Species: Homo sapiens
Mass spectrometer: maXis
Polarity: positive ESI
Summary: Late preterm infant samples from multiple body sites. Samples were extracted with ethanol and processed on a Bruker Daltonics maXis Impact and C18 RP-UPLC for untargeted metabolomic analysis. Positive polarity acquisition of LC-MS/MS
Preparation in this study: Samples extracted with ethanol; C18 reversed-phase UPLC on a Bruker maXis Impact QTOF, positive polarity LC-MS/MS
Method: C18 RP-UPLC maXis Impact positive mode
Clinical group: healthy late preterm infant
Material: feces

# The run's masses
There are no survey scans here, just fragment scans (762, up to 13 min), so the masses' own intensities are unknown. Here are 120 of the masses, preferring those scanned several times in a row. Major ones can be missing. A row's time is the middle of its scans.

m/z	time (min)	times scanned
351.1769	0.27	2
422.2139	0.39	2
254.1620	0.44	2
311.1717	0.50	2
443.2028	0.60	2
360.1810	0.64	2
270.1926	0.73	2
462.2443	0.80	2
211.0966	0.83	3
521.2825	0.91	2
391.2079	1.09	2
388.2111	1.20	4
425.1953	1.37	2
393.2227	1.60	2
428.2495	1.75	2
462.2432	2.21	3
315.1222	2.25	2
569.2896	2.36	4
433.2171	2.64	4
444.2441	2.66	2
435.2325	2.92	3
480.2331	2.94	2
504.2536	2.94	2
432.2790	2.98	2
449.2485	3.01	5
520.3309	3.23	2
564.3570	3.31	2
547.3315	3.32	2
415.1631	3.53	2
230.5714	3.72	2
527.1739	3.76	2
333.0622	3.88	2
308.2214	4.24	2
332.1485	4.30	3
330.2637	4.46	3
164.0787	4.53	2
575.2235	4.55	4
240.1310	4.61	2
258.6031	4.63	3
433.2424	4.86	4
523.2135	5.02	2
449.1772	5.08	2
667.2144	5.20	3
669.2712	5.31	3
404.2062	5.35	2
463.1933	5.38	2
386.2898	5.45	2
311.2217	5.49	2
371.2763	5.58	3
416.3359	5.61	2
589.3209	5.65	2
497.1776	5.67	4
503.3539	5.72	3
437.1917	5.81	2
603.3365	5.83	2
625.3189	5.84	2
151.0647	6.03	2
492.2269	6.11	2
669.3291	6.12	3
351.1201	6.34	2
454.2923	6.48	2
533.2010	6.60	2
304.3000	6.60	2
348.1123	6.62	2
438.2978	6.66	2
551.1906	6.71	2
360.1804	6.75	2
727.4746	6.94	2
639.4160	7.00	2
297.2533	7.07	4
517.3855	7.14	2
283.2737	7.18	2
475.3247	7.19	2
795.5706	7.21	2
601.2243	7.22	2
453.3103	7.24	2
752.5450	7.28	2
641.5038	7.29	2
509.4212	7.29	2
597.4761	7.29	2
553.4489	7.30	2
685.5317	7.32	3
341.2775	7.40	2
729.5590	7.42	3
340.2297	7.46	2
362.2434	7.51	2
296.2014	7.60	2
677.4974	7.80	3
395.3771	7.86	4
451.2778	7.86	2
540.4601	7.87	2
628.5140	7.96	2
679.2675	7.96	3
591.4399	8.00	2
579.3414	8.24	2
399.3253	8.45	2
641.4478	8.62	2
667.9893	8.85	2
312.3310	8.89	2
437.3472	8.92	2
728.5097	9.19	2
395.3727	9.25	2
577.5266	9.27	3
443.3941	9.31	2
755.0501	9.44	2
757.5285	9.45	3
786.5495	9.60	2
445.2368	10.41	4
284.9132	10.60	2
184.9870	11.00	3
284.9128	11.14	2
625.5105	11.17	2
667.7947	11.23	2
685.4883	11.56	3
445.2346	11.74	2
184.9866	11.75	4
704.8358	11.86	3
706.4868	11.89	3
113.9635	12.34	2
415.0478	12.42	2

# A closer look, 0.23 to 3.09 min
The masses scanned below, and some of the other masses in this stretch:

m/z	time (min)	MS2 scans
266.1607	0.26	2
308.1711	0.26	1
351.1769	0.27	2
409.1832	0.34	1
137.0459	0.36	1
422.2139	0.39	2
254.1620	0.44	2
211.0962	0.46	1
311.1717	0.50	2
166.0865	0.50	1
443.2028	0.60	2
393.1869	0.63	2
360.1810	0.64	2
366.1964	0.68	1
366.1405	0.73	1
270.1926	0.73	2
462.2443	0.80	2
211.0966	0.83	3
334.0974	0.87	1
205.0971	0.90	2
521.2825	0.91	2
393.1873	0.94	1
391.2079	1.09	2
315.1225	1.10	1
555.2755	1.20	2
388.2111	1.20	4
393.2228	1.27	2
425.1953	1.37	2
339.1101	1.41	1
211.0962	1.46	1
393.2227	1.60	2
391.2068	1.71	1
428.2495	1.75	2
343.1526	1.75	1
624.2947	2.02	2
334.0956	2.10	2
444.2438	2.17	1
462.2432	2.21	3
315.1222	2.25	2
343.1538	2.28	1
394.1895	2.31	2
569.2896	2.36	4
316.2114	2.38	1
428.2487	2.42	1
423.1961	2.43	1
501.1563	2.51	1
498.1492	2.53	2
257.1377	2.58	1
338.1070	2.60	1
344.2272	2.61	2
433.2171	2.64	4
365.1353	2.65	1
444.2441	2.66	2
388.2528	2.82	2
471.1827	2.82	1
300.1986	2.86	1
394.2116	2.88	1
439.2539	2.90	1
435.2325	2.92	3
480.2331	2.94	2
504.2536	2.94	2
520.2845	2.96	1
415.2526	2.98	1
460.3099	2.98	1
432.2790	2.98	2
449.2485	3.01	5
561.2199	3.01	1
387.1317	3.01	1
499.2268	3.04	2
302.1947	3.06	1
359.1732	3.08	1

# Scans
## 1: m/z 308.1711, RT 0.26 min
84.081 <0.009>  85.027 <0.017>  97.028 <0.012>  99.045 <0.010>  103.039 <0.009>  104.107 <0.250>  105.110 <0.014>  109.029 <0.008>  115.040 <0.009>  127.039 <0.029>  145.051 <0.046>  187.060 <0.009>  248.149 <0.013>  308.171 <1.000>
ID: By mass alone: 104.107 C5H14NO+. Often a marker: 104.107 (choline); isomers are possible. Candidate ion formulas, none certain: C13H26NO7+ 0.11.

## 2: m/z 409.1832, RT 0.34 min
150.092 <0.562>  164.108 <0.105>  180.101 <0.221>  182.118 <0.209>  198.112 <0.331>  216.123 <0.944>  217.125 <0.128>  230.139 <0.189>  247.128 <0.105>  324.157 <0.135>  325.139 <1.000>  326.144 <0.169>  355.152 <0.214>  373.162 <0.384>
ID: Ion C16H29N2O10+, likely [M+H]+ of C16H28N2O10; structure open. (p = 0.92).
Chance of each structure for C16H28N2O10 [M+H]+:
  N-(1-deoxyfructos-1-yl)-valyl-glutamate, CC(C)C(NCC1(O)OCC(O)C(O)C1O)C(=O)NC(CCC(=O)O)C(=O)O: 11%
  N-(1-deoxyfructos-1-yl)-isoleucyl-aspartate, CCC(C)C(NCC1(O)OCC(O)C(O)C1O)C(=O)NC(CC(=O)O)C(=O)O: 3%
  CC(C)C(NCC(=O)C(O)C(O)C(O)CO)C(=O)NC(CCC(=O)O)C(=O)O (in silico): 3%
  other: 83%
Fragment ions:
  325.139 = C15H21N2O6+
  247.128 = C10H19N2O5+ loss of C6H10O5
  230.139 = C11H20NO4+ loss of C5H9NO6
  216.123 = C10H18NO4+ loss of C6H11NO6
  198.112 = C10H16NO3+
  182.118 = C10H16NO2+
  180.101 = C10H14NO2+
  150.092 = C9H12NO+

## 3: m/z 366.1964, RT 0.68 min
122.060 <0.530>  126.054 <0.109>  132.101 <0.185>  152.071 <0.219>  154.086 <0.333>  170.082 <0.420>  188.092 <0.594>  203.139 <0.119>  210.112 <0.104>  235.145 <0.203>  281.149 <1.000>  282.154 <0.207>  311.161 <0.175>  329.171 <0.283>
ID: By mass alone: 154.086 C8H12NO2+, 152.071 C8H10NO2+, 122.060 C7H8NO+.

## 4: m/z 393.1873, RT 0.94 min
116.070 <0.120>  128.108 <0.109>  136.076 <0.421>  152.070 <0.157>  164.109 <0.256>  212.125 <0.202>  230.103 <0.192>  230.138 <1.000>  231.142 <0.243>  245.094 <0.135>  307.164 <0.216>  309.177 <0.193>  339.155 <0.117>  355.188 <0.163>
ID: Mass differences fit 3 H2O to 339.155. By mass alone: 128.108 C7H14NO+, 116.070 C5H10NO2+.

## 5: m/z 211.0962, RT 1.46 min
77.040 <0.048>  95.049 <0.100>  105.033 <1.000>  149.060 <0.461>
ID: Tentatively 2-(2-Hydroxyethoxy)ethyl benzoate, O=C(OCCOCCO)c1ccccc1 (C11H14O4, [M+H]+). (p = 0.55). Class: Benzene and substituted derivatives.
Chance of each structure for C11H14O4 [M+H]+:
  2-(2-Hydroxyethoxy)ethyl benzoate, O=C(OCCOCCO)c1ccccc1: 55%
  other: 45%
Fragment ions:
  149.060 = C9H9O2+ loss of C2H6O2
  105.033 = C7H5O+ loss of C4H10O3
  95.049 = C6H7O+ loss of C5H8O3

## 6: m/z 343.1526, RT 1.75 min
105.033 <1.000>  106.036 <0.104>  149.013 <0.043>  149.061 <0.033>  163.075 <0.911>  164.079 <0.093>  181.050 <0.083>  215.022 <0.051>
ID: Tentatively Di(propylene glycol) dibenzoate, CC(COCC(C)OC(=O)c1ccccc1)OC(=O)c1ccccc1 (C20H22O5, [M+H]+). (p = 0.60). Class: Benzene and substituted derivatives.
Chance of each structure for C20H22O5 [M+H]+:
  Di(propylene glycol) dibenzoate, CC(COCC(C)OC(=O)c1ccccc1)OC(=O)c1ccccc1: 60%
  2-(2-benzoyloxypropoxy)propyl benzoate, CC(COC(=O)c1ccccc1)OCC(C)OC(=O)c1ccccc1: 11%
  3-(3-benzoyloxypropoxy)propyl benzoate, O=C(OCCCOCCCOC(=O)c1ccccc1)c1ccccc1: 10%
  2-(1-benzoyloxypropan-2-yloxy)propyl benzoate, CC(COC(=O)c1ccccc1)OC(C)COC(=O)c1ccccc1: 9%
  other: 10%
Fragment ions:
  181.050 = C9H9O4+ loss of C11H14O
  163.075 = C10H11O2+ loss of C10H12O3
  105.033 = C7H5O+

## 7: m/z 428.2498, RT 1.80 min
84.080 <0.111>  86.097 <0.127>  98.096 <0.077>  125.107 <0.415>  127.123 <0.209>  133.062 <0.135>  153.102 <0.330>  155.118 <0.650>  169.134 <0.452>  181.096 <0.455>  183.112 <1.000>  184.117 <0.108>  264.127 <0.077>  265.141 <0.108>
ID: Ion C19H34N5O6+, likely [M+H]+ of C19H33N5O6; structure open. (p = 0.85). Class: Carboxylic acids and derivatives.
Fragment ions:
  183.112 = C9H15N2O2+
  181.096 = C9H13N2O2+
  155.118 = C8H15N2O+
  153.102 = C8H13N2O+
  127.123 = C7H15N2+
  125.107 = C7H13N2+
  98.096 = C6H12N+
  86.097 = C5H12N+
  84.080 = C5H10N+

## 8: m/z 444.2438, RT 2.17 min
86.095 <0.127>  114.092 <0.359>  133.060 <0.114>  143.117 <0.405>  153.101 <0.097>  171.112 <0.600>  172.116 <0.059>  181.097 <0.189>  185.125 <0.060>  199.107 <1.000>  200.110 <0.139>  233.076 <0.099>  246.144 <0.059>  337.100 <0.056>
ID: Ion C19H34N5O7+, likely [M+H]+ of C19H33N5O7; structure open. (p = 0.82).
Fragment ions:
  246.144 = C10H20N3O4+ loss of C9H14N2O3
  233.076 = C8H13N2O6+
  199.107 = C9H15N2O3+
  181.097 = C9H13N2O2+
  171.112 = C8H15N2O2+
  153.101 = C8H13N2O+
  143.117 = C7H15N2O+
  133.060 = C4H9N2O3+
  114.092 = C6H12NO+
  86.095 = C5H12N+

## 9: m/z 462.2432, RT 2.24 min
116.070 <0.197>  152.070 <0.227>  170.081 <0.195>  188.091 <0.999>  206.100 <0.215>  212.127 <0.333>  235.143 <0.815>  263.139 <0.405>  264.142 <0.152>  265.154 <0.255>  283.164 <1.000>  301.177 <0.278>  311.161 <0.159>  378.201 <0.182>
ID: Ion C20H36N3O9+, likely [M+H]+ of C20H35N3O9; structure open. (p = 0.86).
Chance of each structure for C20H35N3O9 [M+H]+:
  CC(C)CC(NC(=O)C(C)NCC(=O)C(O)C(O)C(O)CO)C(=O)N1CCCC1C(=O)O (in silico): 7%
  CCC(C)C(NC(=O)C(C)NCC(=O)C(O)C(O)C(O)CO)C(=O)N1CCCC1C(=O)O (in silico): 5%
  other: 88%
Fragment ions:
  378.201 = C19H28N3O5+
  311.161 = C15H23N2O5+ loss of C5H13NO4
  301.177 = C14H25N2O5+ loss of C6H11NO4
  283.164 = C14H23N2O4+ loss of C6H13NO5
  265.154 = C14H21N2O3+ loss of C6H15NO6
  235.143 = C13H19N2O2+
  212.127 = C11H18NO3+
  188.091 = C8H14NO4+
  170.081 = C8H12NO3+
  152.070 = C8H10NO2+
  116.070 = C5H10NO2+

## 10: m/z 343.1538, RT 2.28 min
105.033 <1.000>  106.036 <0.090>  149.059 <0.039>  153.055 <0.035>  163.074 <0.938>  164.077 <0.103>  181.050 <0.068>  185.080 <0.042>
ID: Tentatively Di(propylene glycol) dibenzoate, CC(COCC(C)OC(=O)c1ccccc1)OC(=O)c1ccccc1 (C20H22O5, [M+H]+). (p = 0.60). Class: Benzene and substituted derivatives.
Chance of each structure for C20H22O5 [M+H]+:
  Di(propylene glycol) dibenzoate, CC(COCC(C)OC(=O)c1ccccc1)OC(=O)c1ccccc1: 60%
  2-(2-benzoyloxypropoxy)propyl benzoate, CC(COC(=O)c1ccccc1)OCC(C)OC(=O)c1ccccc1: 11%
  3-(3-benzoyloxypropoxy)propyl benzoate, O=C(OCCCOCCCOC(=O)c1ccccc1)c1ccccc1: 10%
  2-(1-benzoyloxypropan-2-yloxy)propyl benzoate, CC(COC(=O)c1ccccc1)OC(C)COC(=O)c1ccccc1: 9%
  other: 10%
Fragment ions:
  185.080 = C9H13O4+ loss of C11H10O
  181.050 = C9H9O4+ loss of C11H14O
  163.074 = C10H11O2+ loss of C10H12O3
  105.033 = C7H5O+

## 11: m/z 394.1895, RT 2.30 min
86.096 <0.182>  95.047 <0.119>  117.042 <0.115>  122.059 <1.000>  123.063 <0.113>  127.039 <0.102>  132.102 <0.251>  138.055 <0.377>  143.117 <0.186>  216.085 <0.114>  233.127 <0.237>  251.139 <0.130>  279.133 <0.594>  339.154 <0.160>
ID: By mass alone: 86.096 C5H12N+. Often a marker: 86.096 (leucine or isoleucine immonium); isomers are possible.

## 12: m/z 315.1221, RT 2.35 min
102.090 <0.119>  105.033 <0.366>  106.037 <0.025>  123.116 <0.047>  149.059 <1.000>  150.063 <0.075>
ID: Tentatively Diethylene glycol dibenzoate, O=C(OCCOCCOC(=O)c1ccccc1)c1ccccc1 (C18H18O5, [M+H]+). (p = 0.56).
Chance of each structure for C18H18O5 [M+H]+:
  Diethylene glycol dibenzoate, O=C(OCCOCCOC(=O)c1ccccc1)c1ccccc1: 56%
  other: 44%
Fragment ions:
  149.059 = C9H9O2+ loss of C9H10O3
  105.033 = C7H5O+

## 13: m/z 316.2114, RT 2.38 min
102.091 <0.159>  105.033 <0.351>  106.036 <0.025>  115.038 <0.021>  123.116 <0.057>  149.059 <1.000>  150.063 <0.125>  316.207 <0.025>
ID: Ion C16H30NO5+, likely [M+H]+ of C16H29NO5; structure open. This scan alone may not settle the call. (p = 0.84).
Chance of each structure for C16H29NO5 [M+H]+:
  COC(=O)CCC(=O)OCCN1C(C)(C)CC(O)CC1(C)C: 9%
  CC1(C)CC(OC(=O)CCCC(=O)O)CC(C)(C)N1CCO (in silico): 3%
  other: 88%
Fragment ions:
  149.059 = C9H9O2+
  123.116 = C9H15+ loss of C7H15NO5
  105.033 = C7H5O+
  102.091 = C5H12NO+

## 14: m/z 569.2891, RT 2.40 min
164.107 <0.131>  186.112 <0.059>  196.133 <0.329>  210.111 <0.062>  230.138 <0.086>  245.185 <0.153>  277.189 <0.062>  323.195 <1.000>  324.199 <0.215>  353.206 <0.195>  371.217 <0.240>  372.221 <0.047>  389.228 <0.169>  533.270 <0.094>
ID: Mass differences fit C12H20O10 to 245.185. By mass alone: 164.107 C10H14NO+. Candidate ion formulas, none certain: C28H45N2O8S+ 0.12.

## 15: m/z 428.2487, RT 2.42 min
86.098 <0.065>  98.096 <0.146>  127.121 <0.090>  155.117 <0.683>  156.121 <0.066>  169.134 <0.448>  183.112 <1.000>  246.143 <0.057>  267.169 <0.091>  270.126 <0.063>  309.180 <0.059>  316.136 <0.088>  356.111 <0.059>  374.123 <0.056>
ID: Ion C19H34N5O6+, likely [M+H]+ of C19H33N5O6; structure open. (p = 0.88).
Fragment ions:
  309.180 = C16H25N2O4+ loss of C3H9N3O2
  267.169 = C14H23N2O3+ loss of C5H11N3O3
  246.143 = C10H20N3O4+ loss of C9H14N2O2
  183.112 = C9H15N2O2+
  169.134 = C9H17N2O+
  155.117 = C8H15N2O+
  98.096 = C6H12N+

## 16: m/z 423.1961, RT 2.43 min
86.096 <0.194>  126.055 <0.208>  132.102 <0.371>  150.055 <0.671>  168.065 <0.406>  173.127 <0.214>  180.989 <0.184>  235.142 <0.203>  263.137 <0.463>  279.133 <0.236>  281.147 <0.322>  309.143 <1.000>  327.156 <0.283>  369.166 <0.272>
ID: By mass alone: 168.065 C8H10NO3+, 86.096 C5H12N+. Often a marker: 86.096 (leucine or isoleucine immonium); isomers are possible.

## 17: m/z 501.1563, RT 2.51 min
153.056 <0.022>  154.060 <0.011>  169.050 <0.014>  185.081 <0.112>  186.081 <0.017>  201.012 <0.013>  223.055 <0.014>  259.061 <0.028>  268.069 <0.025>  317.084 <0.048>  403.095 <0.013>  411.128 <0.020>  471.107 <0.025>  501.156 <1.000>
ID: [M+Na]+ of C20H30O13; a weak lead is Kelampayoside A, COc1cc(OC2OC(COC3OCC(O)(CO)C3O)C(O)C(O)C2O)cc(OC)c1OC or something close to it. (p = 0.60).
Fragment ions:
  501.156 = C20H30NaO13+ (precursor)
  411.128 = C19H23O10+
  317.084 = C11H18NaO9+ loss of C9H12O4
  185.081 = C9H13O4+
  169.050 = C8H9O4+

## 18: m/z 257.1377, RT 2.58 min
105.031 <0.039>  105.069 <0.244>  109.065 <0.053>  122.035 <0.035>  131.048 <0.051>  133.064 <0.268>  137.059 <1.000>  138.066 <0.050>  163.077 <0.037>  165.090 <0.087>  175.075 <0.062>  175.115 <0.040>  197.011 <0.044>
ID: Tentatively 2-[4-(3-Hydroxypropyl)-2-methoxyphenoxy]-1,3-propanediol, COc1cc(CCCO)ccc1OC(CO)CO (C13H20O5, [M+H]+). (p = 0.63).
Chance of each structure for C13H20O5 [M+H]+:
  2-[4-(3-Hydroxypropyl)-2-methoxyphenoxy]-1,3-propanediol, COc1cc(CCCO)ccc1OC(CO)CO: 63%
  other: 37%
Fragment ions:
  175.075 = C11H11O2+
  165.090 = C10H13O2+ loss of C3H8O3
  137.059 = C8H9O2+ loss of C5H12O3
  133.064 = C9H9O+
  131.048 = C9H7O+
  109.065 = C7H9O+ loss of C6H12O4
  105.069 = C8H9+ loss of C5H12O5

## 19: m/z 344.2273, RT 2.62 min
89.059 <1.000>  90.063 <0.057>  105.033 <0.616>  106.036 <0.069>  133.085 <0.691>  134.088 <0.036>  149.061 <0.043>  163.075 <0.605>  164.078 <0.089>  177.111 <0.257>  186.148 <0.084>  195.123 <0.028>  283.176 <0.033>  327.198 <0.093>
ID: [M+NH4]+ of C14H30O8, probably heptaethylene glycol, OCCOCCOCCOCCOCCOCCOCCO. (p = 0.88). Class: Organooxygen compounds.
Chance of each structure for C14H30O8 [M+NH4]+:
  heptaethylene glycol, OCCOCCOCCOCCOCCOCCOCCO: 88%
  other: 12%
Fragment ions:
  186.148 = C10H20NO2+
  177.111 = C8H17O4+ from *CCOCCOCCOCCO
  163.075 = C10H11O2+
  133.085 = C6H13O3+ from *CCOCCOCCO
  105.033 = C7H5O+
  89.059 = C4H9O2+ from *CCOCCO

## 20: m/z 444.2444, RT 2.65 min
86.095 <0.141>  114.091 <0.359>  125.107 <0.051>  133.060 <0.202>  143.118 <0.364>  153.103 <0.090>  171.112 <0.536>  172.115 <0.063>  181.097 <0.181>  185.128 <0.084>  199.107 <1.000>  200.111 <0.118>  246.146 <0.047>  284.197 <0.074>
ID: Ion C19H34N5O7+, likely [M+H]+ of C19H33N5O7; structure open. (p = 0.82).
Fragment ions:
  284.197 = C14H26N3O3+ loss of C5H8N2O4
  199.107 = C9H15N2O3+
  185.128 = C9H17N2O2+
  181.097 = C9H13N2O2+
  171.112 = C8H15N2O2+
  153.103 = C8H13N2O+
  143.118 = C7H15N2O+
  133.060 = C4H9N2O3+
  125.107 = C7H13N2+
  114.091 = C6H12NO+
  86.095 = C5H12N+

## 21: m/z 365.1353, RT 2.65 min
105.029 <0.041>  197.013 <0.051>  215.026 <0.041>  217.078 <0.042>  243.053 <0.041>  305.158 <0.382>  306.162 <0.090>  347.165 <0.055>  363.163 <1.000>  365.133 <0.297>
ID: Tentative composition C20H22NaO5+. This ion alone may not settle the call. Some main peaks are unassigned, so the spectrum may be mixed.

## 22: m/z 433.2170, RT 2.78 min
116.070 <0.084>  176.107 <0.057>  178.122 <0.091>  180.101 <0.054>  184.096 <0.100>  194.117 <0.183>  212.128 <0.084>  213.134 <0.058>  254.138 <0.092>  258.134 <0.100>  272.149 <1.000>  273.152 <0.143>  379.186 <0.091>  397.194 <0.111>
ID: Mass differences fit 2 H2O to 397.194. By mass alone: 116.070 C5H10NO2+.

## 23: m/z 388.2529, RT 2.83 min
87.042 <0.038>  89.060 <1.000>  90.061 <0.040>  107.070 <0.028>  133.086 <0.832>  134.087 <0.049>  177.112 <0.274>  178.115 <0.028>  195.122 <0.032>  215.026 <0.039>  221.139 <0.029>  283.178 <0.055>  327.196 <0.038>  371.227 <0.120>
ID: [M+NH4]+ of C16H34O9, probably Octaethylene glycol, OCCOCCOCCOCCOCCOCCOCCOCCO. (p = 0.88). Class: Organooxygen compounds.
Chance of each structure for C16H34O9 [M+NH4]+:
  Octaethylene glycol, OCCOCCOCCOCCOCCOCCOCCOCCO: 88%
  other: 12%
Fragment ions:
  371.227 = C16H35O9+ loss of NH3
  177.112 = C8H17O4+ from *CCOCCOCCOCCO
  133.086 = C6H13O3+ from *CCOCCOCCO
  89.060 = C4H9O2+ from *CCOCCO

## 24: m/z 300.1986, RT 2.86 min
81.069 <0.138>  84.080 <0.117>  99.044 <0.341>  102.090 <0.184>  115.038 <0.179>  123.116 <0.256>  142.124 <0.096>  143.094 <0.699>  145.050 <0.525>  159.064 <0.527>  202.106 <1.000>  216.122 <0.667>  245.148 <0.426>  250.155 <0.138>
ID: By mass alone: 123.116 C9H15+, 84.080 C5H10N+, 81.069 C6H9+.

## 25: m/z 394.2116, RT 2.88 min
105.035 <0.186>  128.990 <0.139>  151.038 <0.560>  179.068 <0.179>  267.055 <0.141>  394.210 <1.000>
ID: Ion C23H28N3O3+, likely [M+H]+ of C23H27N3O3; structure open. (p = 0.82).
Chance of each structure for C23H27N3O3 [M+H]+:
  CCOc1cc(C(=O)N(C)CCCc2cc(-c3ccccc3)n[nH]2)ccc1OC: 7%
  CCOc1ccc(C(=O)NCCCc2cn(-c3ccccc3)nc2C)cc1OC: 5%
  CCOc1ccc(C(=O)N2CCCN(Cc3ccc(C#N)cc3)CC2)cc1OC: 5%
  other: 83%
Fragment ions:
  394.210 = C23H28N3O3+ (precursor)
  179.068 = C8H9N3O2+•
  151.038 = C8H7O3+

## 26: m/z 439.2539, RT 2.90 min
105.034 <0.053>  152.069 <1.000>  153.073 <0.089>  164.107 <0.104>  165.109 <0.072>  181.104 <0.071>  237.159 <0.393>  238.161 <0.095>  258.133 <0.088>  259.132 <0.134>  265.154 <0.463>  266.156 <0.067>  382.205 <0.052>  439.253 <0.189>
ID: Tentative composition C21H35N4O6+. This ion alone may not settle the call. (p = 0.59).
Fragment ions:
  439.253 = C21H35N4O6+ (precursor)
  265.154 = C14H21N2O3+ loss of C7H14N2O3
  259.132 = C16H19O3+ loss of C5H16N4O3
  258.133 = C12H20NO5+ loss of C9H15N3O
  237.159 = C13H21N2O2+
  164.107 = C10H14NO+
  152.069 = C8H10NO2+
  105.034 = C7H5O+

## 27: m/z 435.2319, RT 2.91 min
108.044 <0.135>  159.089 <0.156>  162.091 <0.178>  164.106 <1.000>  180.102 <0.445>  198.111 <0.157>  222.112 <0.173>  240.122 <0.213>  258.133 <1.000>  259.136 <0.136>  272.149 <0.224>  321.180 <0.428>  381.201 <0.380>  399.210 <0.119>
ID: Ion C19H35N2O9+, likely [M+H]+ of C19H34N2O9; structure open. (p = 0.92).
Fragment ions:
  399.210 = C19H31N2O7+ loss of 2 H2O
  381.201 = C19H29N2O6+ loss of 3 H2O
  321.180 = C17H25N2O4+
  272.149 = C13H22NO5+ loss of C6H13NO4
  258.133 = C12H20NO5+ loss of C7H15NO4
  240.122 = C12H18NO4+ loss of C7H17NO5
  222.112 = C12H16NO3+
  198.111 = C10H16NO3+
  180.102 = C10H14NO2+
  164.106 = C10H14NO+
  162.091 = C10H12NO+
  108.044 = C6H6NO+

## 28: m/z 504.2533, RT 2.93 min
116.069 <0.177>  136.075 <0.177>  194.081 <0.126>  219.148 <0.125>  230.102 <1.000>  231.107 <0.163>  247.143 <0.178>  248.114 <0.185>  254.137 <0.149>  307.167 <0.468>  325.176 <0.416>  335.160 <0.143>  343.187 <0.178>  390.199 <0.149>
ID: By mass alone: 116.069 C5H10NO2+.

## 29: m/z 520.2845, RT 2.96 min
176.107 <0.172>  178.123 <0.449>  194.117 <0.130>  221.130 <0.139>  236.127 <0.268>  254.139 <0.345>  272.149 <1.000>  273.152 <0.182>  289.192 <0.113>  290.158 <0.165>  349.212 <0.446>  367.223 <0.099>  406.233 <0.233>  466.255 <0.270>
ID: Candidate ion formulas, none certain: C25H47NO6PS+ 0.09.

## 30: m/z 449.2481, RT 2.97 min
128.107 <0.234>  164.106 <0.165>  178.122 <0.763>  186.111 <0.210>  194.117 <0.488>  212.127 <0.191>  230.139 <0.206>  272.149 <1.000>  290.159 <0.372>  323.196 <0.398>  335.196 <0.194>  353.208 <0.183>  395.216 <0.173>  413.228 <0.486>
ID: Ion C20H37N2O9+, likely [M+H]+ of C20H36N2O9; structure open. (p = 0.90). Class: Carboxylic acids and derivatives.
Fragment ions:
  413.228 = C20H33N2O7+ loss of 2 H2O
  395.216 = C20H31N2O6+ loss of 3 H2O
  353.208 = C18H29N2O5+
  335.196 = C18H27N2O4+
  323.196 = C17H27N2O4+
  290.159 = C13H24NO6+ loss of C7H13NO3
  272.149 = C13H22NO5+ loss of C7H15NO4
  230.139 = C11H20NO4+
  212.127 = C11H18NO3+
  194.117 = C11H16NO2+
  186.111 = C9H16NO3+
  178.122 = C11H16NO+
  164.106 = C10H14NO+
  128.107 = C7H14NO+

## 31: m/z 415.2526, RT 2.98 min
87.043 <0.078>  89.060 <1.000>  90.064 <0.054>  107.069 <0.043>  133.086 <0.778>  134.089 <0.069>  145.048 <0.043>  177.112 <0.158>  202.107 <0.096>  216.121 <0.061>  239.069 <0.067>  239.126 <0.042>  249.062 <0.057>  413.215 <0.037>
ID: [M+H]+ of C18H38O10, probably Nonaethylene glycol, OCCOCCOCCOCCOCCOCCOCCOCCOCCO. This scan alone may not settle the call. (p = 0.76).
Chance of each structure for C18H38O10 [M+H]+:
  Nonaethylene glycol, OCCOCCOCCOCCOCCOCCOCCOCCOCCO: 76%
  other: 24%
Fragment ions:
  177.112 = C8H17O4+ from *CCOCCOCCOCCO
  145.048 = C6H9O4+
  133.086 = C6H13O3+ from *CCOCCOCCO
  89.060 = C4H9O2+ from *CCOCCO
  87.043 = C4H7O2+

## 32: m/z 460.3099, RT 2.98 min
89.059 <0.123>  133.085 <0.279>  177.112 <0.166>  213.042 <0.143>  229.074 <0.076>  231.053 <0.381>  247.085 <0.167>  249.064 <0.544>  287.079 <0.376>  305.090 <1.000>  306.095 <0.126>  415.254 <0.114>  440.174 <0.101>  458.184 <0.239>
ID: Tentative composition C20H46NO10+. This scan alone may not settle the call.

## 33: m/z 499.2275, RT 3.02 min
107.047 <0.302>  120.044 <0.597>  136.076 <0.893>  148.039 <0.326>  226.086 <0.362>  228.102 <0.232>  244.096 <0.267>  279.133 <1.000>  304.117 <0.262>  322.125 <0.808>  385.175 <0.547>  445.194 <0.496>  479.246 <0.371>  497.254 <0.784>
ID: Mass differences fit 3 H2O to 445.194. By mass alone: 136.076 C8H10NO+. Often a marker: 136.076 (tyrosine immonium); isomers are possible.

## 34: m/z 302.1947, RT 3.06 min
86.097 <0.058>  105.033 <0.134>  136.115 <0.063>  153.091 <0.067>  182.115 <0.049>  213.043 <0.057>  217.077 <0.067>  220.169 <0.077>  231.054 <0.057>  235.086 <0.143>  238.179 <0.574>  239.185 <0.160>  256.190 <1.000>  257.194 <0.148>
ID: Ion formula C15H28NO5+; adduct and structure open. This scan alone may not settle the call. (p = 0.93).
Fragment ions:
  256.190 = C14H26NO3+ loss of CH2O2
  238.179 = C14H24NO2+ loss of CH2O2 + H2O
  220.169 = C14H22NO+
  153.091 = C9H13O2+ loss of C6H15NO3
  105.033 = C7H5O+

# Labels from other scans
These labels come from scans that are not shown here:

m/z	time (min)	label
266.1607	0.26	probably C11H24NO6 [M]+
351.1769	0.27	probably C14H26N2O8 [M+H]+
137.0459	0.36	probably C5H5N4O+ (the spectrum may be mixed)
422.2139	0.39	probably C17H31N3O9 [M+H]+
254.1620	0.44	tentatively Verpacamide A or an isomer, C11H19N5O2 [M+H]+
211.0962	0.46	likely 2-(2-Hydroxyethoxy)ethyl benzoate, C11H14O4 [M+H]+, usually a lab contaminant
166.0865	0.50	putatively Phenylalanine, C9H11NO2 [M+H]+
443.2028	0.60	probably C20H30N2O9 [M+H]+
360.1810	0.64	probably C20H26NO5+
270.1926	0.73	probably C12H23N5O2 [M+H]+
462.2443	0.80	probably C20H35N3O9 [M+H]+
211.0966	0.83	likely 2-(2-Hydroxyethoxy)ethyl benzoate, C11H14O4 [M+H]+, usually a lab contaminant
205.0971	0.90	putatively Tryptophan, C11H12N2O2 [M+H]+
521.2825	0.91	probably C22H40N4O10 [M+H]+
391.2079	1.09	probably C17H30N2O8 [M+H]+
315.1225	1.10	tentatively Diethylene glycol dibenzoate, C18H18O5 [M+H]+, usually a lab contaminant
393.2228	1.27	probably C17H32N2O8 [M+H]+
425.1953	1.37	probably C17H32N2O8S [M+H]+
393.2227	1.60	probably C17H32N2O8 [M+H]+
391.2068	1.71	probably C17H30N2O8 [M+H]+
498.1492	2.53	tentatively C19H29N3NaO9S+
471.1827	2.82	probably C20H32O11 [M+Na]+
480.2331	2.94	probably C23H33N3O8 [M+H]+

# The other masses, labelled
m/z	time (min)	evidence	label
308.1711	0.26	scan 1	unlabelled
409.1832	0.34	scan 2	probably C16H28N2O10 [M+H]+
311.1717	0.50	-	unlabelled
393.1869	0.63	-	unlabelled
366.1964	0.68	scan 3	unlabelled
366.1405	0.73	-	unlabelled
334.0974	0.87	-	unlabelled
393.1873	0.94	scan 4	unlabelled
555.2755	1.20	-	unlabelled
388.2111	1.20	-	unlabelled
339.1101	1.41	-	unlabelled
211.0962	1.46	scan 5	tentatively 2-(2-Hydroxyethoxy)ethyl benzoate, C11H14O4 [M+H]+, usually a lab contaminant
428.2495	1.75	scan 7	probably C19H33N5O6 [M+H]+
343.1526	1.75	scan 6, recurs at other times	tentatively Di(propylene glycol) dibenzoate, C20H22O5 [M+H]+, usually a lab contaminant (perhaps background, or a peak's tail)
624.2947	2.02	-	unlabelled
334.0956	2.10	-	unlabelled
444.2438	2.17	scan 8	probably C19H33N5O7 [M+H]+
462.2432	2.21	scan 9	probably C20H35N3O9 [M+H]+
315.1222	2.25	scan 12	tentatively Diethylene glycol dibenzoate, C18H18O5 [M+H]+, usually a lab contaminant
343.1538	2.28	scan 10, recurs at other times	tentatively Di(propylene glycol) dibenzoate, C20H22O5 [M+H]+, usually a lab contaminant (perhaps background, or a peak's tail)
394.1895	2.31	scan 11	unlabelled
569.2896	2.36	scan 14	unlabelled
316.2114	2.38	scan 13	probably C16H29NO5 [M+H]+
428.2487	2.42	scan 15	probably C19H33N5O6 [M+H]+
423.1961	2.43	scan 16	unlabelled
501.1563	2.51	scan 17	tentatively Kelampayoside A or an isomer, C20H30O13 [M+Na]+
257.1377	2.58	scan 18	tentatively 2-[4-(3-Hydroxypropyl)-2-methoxyphenoxy]-1,3-propanediol, C13H20O5 [M+H]+
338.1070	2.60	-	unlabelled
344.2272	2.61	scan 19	likely heptaethylene glycol, C14H30O8 [M+NH4]+, usually a lab contaminant
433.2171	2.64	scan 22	unlabelled
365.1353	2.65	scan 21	tentatively C20H22NaO5+ (the spectrum may be mixed)
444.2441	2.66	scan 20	probably C19H33N5O7 [M+H]+
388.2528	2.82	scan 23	likely Octaethylene glycol, C16H34O9 [M+NH4]+, usually a lab contaminant
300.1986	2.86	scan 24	unlabelled
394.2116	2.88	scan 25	probably C23H27N3O3 [M+H]+
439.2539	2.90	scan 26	tentatively C21H35N4O6+
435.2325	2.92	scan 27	probably C19H34N2O9 [M+H]+
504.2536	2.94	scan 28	unlabelled
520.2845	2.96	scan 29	unlabelled
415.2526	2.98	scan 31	likely Nonaethylene glycol, C18H38O10 [M+H]+, usually a lab contaminant
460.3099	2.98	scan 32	tentatively C20H46NO10+
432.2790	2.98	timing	probably [M+NH4]+ of the molecule that gives 415.2526 (likely Nonaethylene glycol), usually a lab contaminant
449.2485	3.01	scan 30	probably C20H36N2O9 [M+H]+
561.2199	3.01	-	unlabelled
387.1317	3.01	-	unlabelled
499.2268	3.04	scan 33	unlabelled
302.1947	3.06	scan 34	probably C15H28NO5+
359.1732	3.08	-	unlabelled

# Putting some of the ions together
- At 2.98 min, 2 masses probably come from one molecule, likely Nonaethylene glycol (C18H38O10), usually a lab contaminant: 415.2526 [M+H]+ and 432.2790 [M+NH4]+.